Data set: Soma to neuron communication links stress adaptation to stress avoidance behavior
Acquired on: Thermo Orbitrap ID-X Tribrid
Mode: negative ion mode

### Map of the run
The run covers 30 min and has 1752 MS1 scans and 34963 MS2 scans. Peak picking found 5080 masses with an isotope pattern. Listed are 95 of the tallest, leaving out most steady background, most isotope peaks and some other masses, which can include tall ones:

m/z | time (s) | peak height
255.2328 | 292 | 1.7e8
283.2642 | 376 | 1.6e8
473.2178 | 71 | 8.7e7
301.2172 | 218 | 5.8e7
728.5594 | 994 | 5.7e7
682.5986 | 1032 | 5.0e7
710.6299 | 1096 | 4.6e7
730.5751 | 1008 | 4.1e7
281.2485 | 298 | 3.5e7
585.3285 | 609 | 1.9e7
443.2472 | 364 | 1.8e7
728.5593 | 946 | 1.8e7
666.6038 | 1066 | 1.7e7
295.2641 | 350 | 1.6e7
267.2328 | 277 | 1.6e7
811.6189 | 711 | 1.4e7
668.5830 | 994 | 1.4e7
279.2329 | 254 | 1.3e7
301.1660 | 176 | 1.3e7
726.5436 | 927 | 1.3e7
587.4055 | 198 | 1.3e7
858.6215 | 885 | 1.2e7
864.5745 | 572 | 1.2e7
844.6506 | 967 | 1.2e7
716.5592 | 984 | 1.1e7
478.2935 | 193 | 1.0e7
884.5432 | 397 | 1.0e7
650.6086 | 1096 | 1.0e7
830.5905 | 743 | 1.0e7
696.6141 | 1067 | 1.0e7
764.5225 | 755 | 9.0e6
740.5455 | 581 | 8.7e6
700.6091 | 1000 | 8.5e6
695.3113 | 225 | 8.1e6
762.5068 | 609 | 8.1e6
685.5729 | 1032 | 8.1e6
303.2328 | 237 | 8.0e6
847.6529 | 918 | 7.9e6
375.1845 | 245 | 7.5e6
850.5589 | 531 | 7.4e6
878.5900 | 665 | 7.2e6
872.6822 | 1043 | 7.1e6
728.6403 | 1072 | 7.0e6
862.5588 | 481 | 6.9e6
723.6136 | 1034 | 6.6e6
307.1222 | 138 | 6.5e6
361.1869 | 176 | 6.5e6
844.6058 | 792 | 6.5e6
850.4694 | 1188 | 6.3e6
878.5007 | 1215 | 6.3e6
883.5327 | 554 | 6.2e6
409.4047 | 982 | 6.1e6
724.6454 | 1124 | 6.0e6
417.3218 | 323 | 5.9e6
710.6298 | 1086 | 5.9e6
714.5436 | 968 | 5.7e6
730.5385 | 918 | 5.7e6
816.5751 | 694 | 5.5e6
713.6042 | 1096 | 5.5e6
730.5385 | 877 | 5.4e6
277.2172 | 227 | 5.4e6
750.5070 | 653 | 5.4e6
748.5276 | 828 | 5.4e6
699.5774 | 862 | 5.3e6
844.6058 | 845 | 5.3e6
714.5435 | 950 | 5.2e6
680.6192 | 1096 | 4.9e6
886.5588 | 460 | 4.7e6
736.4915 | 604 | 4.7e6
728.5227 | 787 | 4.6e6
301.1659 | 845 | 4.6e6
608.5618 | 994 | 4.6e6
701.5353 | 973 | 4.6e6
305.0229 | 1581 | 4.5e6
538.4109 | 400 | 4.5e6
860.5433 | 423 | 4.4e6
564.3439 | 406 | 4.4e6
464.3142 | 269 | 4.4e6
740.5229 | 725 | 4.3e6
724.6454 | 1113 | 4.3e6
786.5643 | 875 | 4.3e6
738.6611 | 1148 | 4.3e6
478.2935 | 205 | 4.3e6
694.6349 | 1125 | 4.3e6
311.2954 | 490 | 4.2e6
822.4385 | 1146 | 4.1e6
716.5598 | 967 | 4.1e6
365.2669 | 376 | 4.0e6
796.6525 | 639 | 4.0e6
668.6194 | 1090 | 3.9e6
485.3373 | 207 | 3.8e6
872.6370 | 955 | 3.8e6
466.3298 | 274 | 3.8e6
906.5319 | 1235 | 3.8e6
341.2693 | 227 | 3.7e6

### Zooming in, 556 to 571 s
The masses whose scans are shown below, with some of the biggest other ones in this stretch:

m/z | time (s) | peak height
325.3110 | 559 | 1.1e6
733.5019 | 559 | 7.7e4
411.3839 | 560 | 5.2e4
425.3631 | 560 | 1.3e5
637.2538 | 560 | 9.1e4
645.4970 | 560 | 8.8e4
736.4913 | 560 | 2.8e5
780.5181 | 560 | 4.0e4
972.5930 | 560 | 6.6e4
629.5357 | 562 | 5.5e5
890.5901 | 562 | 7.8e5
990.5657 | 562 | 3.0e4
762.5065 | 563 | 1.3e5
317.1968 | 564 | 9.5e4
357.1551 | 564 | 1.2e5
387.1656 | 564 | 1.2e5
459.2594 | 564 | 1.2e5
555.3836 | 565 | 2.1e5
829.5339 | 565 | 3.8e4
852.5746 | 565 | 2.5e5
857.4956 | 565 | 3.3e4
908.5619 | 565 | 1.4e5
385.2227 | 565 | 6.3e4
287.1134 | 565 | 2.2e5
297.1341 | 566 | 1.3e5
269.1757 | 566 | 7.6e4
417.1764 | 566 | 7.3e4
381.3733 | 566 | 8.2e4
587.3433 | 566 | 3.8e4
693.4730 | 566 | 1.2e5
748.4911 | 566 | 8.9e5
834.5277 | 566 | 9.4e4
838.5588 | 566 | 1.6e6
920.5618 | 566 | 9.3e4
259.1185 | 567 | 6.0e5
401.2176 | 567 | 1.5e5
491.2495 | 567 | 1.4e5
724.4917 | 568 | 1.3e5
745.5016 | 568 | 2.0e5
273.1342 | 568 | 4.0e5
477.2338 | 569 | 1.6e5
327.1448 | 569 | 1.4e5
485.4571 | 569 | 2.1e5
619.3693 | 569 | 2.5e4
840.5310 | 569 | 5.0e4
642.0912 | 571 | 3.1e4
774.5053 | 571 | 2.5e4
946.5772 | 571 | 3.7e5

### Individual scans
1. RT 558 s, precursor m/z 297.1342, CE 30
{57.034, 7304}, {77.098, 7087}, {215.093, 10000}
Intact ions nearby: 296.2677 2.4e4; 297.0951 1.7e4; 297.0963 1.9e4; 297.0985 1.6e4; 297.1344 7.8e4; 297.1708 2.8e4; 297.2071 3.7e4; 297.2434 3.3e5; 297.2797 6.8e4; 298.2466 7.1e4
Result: Ion formula probably C15H21O6-. The spectrum may be mixed.
Peak formulas, by exact mass:
215.093: C10H15O5- loss of C5H6O
57.034: C3H5O-

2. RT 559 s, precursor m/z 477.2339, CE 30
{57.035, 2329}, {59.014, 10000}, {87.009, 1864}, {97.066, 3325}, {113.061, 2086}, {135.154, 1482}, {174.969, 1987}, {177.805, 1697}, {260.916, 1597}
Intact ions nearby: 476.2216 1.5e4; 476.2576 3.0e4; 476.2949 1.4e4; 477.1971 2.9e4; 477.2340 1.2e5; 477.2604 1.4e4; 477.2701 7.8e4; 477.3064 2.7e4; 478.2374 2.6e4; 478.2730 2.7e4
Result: Ion formula probably C22H37O11-. The spectrum may be mixed.
Peak formulas, by exact mass:
113.061: C6H9O2-
97.066: C6H9O-
87.009: C3H3O3-
59.014: C2H3O2-
57.035: C3H5O-

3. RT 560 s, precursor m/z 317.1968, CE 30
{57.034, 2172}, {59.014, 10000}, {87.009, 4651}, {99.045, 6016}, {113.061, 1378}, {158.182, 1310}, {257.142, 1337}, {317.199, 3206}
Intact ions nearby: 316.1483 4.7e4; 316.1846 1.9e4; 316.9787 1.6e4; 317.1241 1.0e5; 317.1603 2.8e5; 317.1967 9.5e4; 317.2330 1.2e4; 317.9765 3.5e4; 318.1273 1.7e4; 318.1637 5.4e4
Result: Composition C16H29O6-; not identified further.
Peak formulas, by exact mass:
317.199: precursor
113.061: C6H9O2-
99.045: C5H7O2-
87.009: C3H3O3-
59.014: C2H3O2-
57.034: C3H5O-

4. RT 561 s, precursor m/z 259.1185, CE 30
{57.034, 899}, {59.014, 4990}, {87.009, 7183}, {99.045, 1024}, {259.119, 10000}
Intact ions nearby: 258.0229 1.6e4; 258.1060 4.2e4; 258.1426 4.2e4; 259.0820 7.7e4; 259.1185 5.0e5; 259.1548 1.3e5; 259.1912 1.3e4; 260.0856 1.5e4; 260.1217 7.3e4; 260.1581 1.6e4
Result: Composition C12H19O6-; not identified further.
Peak formulas, by exact mass:
259.119: precursor
99.045: C5H7O2-
87.009: C3H3O3-
59.014: C2H3O2-
57.034: C3H5O-

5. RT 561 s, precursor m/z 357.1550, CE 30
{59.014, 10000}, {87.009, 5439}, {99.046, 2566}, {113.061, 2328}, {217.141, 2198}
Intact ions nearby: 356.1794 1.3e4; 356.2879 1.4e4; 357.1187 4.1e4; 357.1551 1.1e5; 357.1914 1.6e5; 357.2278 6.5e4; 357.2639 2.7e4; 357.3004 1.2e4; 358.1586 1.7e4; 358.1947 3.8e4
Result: Composition C17H25O8-; not identified further.
Peak formulas, by exact mass:
113.061: C6H9O2-
99.046: C5H7O2-
87.009: C3H3O3-
59.014: C2H3O2-

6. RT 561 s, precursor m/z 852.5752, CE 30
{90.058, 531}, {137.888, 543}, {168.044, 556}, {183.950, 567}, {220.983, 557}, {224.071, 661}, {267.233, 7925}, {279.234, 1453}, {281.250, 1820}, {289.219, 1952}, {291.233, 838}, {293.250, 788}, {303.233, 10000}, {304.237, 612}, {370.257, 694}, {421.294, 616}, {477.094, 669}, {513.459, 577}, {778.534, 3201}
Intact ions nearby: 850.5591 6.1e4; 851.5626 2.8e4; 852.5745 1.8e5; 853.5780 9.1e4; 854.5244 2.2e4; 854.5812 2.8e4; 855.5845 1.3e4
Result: C47H83NO10P-; most likely C45H80NO8P as [M+CH3COO]-. No structure assigned.
Peak formulas, by exact mass:
303.233: C20H31O2-
291.233: C19H31O2-
267.233: C17H31O2-

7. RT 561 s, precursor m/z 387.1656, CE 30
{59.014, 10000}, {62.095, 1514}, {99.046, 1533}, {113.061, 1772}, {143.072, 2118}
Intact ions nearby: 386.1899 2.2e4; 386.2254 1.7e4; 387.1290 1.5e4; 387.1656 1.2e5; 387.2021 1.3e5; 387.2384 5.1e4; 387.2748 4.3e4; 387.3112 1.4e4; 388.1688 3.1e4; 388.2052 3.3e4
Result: Composition C18H27O9-; not identified further.
Peak formulas, by exact mass:
143.072: C7H11O3-
113.061: C6H9O2-
99.046: C5H7O2-
59.014: C2H3O2-

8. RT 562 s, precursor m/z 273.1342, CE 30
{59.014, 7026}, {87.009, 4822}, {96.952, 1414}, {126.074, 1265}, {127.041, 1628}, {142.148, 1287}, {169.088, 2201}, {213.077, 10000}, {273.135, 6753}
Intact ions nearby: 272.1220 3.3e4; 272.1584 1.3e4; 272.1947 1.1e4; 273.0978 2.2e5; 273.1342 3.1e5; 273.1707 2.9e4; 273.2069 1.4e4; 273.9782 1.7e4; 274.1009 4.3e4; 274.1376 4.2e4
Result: Composition C13H21O6-; not identified further.
Peak formulas, by exact mass:
273.135: precursor
213.077: C10H13O5- loss of C3H8O
127.041: C6H7O3-
87.009: C3H3O3-
59.014: C2H3O2-

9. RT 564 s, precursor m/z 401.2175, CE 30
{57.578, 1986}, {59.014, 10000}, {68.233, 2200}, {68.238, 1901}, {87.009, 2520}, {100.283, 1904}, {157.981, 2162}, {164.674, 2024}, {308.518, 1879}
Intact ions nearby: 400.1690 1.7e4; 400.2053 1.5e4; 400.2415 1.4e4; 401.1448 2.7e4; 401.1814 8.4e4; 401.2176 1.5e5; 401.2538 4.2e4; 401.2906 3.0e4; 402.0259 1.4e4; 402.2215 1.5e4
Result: Ion formula probably C20H33O8-. Some main peaks are unassigned, so the spectrum may be mixed. The spectrum may be mixed.

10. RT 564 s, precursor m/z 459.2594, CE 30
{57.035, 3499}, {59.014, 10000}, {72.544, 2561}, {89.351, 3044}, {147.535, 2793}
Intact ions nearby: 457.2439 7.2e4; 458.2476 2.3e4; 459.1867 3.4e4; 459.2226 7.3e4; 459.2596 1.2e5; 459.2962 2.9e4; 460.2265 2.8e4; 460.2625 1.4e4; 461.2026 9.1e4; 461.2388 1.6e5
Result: Ion formula probably C23H39O9-. A better scan would help confirm this. The spectrum may be mixed.
Peak formulas, by exact mass:
59.014: C2H3O2-
57.035: C3H5O-

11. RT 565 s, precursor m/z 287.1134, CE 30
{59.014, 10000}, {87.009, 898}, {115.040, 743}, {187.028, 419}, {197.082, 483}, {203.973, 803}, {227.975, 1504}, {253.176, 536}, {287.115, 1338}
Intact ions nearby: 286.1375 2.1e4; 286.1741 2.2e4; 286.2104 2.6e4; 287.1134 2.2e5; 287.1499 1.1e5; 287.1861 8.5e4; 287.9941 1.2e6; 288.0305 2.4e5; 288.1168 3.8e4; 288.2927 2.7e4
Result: Ion formula probably C13H19O7-.
Peak formulas, by exact mass:
287.115: precursor
197.082: C10H13O4- loss of C3H6O3
115.040: C5H7O3-
87.009: C3H3O3-
59.014: C2H3O2-

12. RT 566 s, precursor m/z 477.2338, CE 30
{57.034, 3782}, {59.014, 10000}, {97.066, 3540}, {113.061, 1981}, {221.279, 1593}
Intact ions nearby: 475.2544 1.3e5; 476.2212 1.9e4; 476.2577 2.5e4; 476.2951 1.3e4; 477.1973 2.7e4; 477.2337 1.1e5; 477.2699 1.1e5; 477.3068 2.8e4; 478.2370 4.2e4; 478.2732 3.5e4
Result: Ion formula probably C22H37O11-. The spectrum may be mixed.
Peak formulas, by exact mass:
113.061: C6H9O2-
97.066: C6H9O-
59.014: C2H3O2-
57.034: C3H5O-

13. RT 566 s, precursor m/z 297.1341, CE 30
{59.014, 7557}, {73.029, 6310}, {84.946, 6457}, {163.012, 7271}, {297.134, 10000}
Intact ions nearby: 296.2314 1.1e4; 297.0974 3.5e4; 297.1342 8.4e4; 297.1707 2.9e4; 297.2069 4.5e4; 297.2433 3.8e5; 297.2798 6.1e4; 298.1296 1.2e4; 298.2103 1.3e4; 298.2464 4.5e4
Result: Ion formula probably C15H21O6-. The spectrum may be mixed.
Peak formulas, by exact mass:
297.134: precursor
73.029: C3H5O2-
59.014: C2H3O2-

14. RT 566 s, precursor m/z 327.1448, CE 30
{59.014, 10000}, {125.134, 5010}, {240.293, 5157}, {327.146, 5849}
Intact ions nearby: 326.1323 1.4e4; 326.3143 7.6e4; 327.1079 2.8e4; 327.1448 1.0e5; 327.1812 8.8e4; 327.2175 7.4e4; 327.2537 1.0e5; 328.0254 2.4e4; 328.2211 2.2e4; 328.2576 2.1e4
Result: Ion formula probably C16H23O7-. A better scan would help confirm this. The spectrum may be mixed.
Peak formulas, by exact mass:
327.146: precursor
125.134: C9H17-
59.014: C2H3O2-

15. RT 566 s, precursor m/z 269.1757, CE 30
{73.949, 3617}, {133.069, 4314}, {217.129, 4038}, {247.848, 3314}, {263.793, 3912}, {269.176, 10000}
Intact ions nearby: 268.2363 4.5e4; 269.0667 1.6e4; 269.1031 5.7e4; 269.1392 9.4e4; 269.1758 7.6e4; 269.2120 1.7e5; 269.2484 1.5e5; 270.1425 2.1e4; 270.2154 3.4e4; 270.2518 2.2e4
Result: Ion formula probably C15H25O4-. A better scan would help confirm this. The spectrum may be mixed.

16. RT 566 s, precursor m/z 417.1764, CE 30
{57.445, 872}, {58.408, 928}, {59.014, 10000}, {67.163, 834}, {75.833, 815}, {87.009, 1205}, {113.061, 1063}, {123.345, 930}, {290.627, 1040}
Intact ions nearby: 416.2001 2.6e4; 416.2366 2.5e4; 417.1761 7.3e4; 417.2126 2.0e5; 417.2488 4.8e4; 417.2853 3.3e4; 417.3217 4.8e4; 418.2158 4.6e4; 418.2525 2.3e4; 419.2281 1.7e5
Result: Composition C19H29O10-; not identified further. The spectrum may be mixed.
Peak formulas, by exact mass:
113.061: C6H9O2-
87.009: C3H3O3-
59.014: C2H3O2-

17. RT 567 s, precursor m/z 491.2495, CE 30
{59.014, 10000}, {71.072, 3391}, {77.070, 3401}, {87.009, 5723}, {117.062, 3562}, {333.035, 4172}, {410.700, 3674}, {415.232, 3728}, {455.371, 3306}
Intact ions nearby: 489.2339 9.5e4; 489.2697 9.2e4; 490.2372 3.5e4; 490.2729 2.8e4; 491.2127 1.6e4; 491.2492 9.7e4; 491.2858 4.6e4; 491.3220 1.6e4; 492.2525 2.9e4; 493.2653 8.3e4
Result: Ion formula probably C23H39O11-. A better scan would help confirm this.

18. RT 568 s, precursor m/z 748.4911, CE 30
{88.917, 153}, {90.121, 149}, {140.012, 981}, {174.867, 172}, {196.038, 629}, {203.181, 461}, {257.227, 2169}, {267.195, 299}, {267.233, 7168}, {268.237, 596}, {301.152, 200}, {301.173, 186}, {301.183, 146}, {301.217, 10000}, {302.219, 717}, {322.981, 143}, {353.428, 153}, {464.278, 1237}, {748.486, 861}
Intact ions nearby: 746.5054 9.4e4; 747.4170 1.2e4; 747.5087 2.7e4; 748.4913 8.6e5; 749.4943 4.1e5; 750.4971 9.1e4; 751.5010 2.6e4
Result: The fragments point to phosphatidylethanolamine: PE 17:1_20:5, C42H72NO8P, [M-H]-. Chain lengths come from the fragments; sn-positions and double-bond positions are open.
Peak formulas, by exact mass:
748.486: precursor
464.278: C22H43NO7P-
301.217: C20H29O2-
267.233: C17H31O2-
257.227: C19H29-
203.181: C15H23-
196.038: C5H11NO5P-
140.012: C2H7NO4P-

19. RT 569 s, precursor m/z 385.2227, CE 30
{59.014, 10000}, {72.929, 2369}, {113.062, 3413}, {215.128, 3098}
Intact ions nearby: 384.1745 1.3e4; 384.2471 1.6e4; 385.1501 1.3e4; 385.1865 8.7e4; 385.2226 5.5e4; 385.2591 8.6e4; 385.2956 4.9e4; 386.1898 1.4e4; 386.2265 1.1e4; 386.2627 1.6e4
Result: Composition C20H33O7-; not identified further.
Peak formulas, by exact mass:
113.062: C6H9O2-
59.014: C2H3O2-

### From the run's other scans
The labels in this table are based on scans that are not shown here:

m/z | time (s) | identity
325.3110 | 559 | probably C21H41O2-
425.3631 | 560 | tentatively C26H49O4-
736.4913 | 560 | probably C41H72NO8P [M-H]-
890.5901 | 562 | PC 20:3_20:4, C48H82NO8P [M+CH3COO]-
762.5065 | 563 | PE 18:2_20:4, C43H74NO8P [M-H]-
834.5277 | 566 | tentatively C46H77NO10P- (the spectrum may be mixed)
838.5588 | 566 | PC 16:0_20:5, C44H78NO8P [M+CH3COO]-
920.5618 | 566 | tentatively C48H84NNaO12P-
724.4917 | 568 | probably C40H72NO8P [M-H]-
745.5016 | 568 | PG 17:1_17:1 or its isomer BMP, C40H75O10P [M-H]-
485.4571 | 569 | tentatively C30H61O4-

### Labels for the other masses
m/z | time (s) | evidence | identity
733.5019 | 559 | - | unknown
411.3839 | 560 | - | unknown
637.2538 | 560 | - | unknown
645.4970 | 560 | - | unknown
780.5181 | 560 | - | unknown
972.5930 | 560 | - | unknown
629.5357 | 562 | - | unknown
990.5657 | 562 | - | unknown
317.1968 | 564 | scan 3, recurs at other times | C16H29O6- (perhaps background, or a peak's tail)
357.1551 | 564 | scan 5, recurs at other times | C17H25O8- (perhaps background, or a peak's tail)
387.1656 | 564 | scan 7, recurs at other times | C18H27O9- (perhaps background, or a peak's tail)
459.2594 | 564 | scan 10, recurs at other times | tentatively C23H39O9- (the spectrum may be mixed) (perhaps background, or a peak's tail)
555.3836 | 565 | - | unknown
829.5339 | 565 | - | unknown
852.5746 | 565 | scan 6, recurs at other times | probably C45H80NO8P [M+CH3COO]- (perhaps background, or a peak's tail)
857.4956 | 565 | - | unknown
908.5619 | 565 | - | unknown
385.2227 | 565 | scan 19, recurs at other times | C20H33O7- (perhaps background, or a peak's tail)
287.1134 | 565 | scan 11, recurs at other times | tentatively C13H19O7- (perhaps background, or a peak's tail)
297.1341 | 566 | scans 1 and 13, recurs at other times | tentatively C15H21O6- (the spectrum may be mixed) (perhaps background, or a peak's tail)
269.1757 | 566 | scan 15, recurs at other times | tentatively C15H25O4- (the spectrum may be mixed) (perhaps background, or a peak's tail)
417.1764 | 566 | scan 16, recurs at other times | C19H29O10- (the spectrum may be mixed) (perhaps background, or a peak's tail)
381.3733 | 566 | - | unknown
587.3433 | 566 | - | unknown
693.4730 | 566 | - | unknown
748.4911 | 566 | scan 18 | PE 17:1_20:5, C42H72NO8P [M-H]-
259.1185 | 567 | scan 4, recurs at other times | C12H19O6- (perhaps background, or a peak's tail)
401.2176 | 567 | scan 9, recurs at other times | tentatively C20H33O8- (the spectrum may be mixed) (perhaps background, or a peak's tail)
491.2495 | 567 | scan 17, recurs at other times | tentatively C23H39O11- (perhaps background, or a peak's tail)
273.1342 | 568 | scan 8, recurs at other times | C13H21O6- (perhaps background, or a peak's tail)
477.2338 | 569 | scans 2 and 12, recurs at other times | tentatively C22H37O11- (the spectrum may be mixed) (perhaps background, or a peak's tail)
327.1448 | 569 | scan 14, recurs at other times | tentatively C16H23O7- (the spectrum may be mixed) (perhaps background, or a peak's tail)
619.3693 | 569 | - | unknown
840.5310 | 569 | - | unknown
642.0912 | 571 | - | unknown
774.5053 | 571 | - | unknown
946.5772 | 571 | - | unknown